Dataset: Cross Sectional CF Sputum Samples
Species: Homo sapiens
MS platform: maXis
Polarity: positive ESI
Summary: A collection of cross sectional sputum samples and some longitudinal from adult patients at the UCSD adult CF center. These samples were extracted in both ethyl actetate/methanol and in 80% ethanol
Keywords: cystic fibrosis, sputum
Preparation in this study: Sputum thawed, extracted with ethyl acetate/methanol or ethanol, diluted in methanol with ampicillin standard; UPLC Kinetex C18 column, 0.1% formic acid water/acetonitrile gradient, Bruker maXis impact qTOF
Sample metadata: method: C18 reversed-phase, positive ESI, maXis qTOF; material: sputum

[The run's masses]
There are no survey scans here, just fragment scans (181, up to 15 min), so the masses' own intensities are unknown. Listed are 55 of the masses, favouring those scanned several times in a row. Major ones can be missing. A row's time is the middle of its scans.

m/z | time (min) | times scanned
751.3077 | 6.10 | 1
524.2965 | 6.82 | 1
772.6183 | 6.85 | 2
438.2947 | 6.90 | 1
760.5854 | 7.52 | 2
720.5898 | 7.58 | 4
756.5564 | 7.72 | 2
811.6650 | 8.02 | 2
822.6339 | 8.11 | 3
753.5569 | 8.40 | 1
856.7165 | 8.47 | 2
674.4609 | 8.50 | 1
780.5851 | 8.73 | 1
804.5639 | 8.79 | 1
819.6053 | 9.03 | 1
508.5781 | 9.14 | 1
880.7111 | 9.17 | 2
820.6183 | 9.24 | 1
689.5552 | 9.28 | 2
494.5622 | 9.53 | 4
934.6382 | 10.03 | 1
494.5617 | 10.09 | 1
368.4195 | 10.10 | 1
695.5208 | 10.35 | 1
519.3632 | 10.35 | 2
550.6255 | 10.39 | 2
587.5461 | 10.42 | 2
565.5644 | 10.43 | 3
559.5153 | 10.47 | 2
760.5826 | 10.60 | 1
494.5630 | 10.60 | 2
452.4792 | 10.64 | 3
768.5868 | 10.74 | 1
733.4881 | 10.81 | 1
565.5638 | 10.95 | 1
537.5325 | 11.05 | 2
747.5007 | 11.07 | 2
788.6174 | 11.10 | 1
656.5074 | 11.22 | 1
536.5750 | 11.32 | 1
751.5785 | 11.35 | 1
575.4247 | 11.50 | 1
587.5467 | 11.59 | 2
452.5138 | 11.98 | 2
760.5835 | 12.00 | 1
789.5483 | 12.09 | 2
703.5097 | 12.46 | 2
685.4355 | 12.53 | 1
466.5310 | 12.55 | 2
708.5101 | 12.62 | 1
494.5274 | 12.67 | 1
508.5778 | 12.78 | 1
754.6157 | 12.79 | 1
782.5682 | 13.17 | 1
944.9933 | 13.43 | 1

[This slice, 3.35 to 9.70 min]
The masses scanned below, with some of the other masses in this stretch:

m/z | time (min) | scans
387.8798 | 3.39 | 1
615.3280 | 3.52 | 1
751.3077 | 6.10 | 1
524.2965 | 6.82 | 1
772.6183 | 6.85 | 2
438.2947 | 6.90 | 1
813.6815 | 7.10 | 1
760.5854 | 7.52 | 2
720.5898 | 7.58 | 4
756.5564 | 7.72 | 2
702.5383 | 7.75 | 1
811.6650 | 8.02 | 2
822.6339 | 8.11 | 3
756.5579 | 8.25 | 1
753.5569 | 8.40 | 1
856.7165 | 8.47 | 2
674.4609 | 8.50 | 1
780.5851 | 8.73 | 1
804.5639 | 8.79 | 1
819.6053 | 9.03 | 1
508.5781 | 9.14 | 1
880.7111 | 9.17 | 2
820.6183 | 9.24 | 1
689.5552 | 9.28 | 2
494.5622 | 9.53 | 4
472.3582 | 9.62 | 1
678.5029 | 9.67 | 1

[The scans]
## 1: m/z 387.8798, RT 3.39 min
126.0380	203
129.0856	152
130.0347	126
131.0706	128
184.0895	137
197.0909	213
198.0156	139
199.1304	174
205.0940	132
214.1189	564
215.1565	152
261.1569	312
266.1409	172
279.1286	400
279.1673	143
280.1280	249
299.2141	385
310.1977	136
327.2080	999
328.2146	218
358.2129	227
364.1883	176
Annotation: No annotation.

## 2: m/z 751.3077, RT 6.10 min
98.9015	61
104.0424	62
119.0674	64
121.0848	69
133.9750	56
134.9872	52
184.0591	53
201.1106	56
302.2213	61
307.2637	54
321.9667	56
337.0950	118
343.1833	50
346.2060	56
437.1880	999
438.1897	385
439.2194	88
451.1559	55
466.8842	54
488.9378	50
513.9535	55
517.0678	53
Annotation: Not annotated.

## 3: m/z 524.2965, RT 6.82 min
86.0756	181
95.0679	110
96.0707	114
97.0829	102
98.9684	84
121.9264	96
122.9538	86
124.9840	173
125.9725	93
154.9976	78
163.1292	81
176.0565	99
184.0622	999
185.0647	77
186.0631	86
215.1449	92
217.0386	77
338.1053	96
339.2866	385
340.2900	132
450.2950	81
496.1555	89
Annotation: Tentative composition C24H47NO9P+. This scan alone may not settle the call.

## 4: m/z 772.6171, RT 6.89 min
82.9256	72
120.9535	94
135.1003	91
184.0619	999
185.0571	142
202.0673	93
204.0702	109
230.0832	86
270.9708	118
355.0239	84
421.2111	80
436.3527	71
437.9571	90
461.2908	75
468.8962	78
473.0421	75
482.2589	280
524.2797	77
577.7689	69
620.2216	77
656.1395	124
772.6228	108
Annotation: Tentative composition C44H87NO7P+. This scan alone may not settle the call.

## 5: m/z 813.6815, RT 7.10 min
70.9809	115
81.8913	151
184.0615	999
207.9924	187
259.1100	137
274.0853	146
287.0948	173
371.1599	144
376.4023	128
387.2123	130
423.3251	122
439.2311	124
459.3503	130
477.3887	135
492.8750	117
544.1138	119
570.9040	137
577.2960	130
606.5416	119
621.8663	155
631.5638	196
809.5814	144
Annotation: Tentative composition C47H94N2O6P+. This scan alone may not settle the call.

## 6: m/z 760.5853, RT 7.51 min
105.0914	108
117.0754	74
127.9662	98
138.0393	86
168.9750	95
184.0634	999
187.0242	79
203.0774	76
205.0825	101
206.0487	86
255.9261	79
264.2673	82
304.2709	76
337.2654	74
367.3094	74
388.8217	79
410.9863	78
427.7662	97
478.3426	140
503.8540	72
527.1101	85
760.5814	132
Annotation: Tentative composition C42H83NO8P+.

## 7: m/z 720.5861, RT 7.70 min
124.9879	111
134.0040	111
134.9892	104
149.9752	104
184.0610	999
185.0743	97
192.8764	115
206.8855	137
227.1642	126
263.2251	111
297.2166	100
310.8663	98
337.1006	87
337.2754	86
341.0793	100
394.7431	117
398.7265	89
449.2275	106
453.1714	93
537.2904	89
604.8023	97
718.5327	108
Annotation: Tentatively the lipid PC O-32:0 (C40H82NO7P, [M+H]+). This scan alone may not settle the call. Confidence 0.66.
Annotated peaks:
- 227.1642 C13H23O3+
- 263.2251 C17H29NO+•
- 337.2754 C21H37O3+

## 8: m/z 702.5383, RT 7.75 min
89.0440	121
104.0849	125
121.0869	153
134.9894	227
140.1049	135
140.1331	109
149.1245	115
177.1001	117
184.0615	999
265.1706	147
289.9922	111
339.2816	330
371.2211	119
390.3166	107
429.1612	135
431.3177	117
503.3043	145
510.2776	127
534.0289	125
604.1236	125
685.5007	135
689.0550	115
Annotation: Tentative composition C39H77NO7P+. This scan alone may not settle the call.

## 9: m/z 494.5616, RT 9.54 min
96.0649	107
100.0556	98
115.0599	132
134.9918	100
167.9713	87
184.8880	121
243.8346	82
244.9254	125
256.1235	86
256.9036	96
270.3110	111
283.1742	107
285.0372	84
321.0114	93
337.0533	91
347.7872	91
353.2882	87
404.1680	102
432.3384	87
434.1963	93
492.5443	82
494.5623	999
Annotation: Tentative composition C34H72N+. This scan alone may not settle the call.

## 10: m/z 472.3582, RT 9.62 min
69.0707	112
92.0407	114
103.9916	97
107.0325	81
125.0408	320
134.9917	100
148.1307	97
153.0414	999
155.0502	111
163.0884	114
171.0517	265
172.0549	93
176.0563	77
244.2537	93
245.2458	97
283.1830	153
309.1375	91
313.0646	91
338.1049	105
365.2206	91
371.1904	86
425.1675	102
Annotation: Unassigned.

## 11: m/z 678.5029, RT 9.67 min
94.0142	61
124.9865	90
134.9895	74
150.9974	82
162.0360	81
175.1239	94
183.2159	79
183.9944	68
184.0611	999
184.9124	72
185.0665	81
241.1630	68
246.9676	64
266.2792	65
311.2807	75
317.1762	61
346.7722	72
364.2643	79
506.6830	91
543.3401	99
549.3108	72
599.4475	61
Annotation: Tentatively the lipid PC 28:0 (C36H72NO8P, [M+H]+). This scan alone may not settle the call. Confidence 0.68.
Annotated peaks:
- 94.0142 CH4NO4+
- 317.1762 C19H25O4+
- 364.2643 C25H34NO+

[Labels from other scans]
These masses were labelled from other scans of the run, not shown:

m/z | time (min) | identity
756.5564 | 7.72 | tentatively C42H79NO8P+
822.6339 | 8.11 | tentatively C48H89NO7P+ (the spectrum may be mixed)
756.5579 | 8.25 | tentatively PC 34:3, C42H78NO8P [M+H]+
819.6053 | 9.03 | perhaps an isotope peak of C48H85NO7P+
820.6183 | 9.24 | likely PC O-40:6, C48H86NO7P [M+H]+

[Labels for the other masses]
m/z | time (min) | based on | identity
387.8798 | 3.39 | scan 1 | unassigned
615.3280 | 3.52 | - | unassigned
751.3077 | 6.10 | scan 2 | unassigned
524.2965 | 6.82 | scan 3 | tentatively C24H47NO9P+
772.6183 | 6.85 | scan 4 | tentatively C44H87NO7P+
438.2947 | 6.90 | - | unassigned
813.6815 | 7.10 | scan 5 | tentatively C47H94N2O6P+
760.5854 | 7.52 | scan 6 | tentatively C42H83NO8P+
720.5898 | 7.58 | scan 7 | tentatively PC O-32:0, C40H82NO7P [M+H]+
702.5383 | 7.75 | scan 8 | tentatively C39H77NO7P+
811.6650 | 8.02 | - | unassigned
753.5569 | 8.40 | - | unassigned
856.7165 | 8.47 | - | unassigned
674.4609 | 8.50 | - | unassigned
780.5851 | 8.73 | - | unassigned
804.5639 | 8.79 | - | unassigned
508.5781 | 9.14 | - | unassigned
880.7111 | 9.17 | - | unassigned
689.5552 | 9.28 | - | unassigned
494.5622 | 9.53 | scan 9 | tentatively C34H72N+
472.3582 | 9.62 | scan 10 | unassigned
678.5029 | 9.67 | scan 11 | tentatively PC 28:0, C36H72NO8P [M+H]+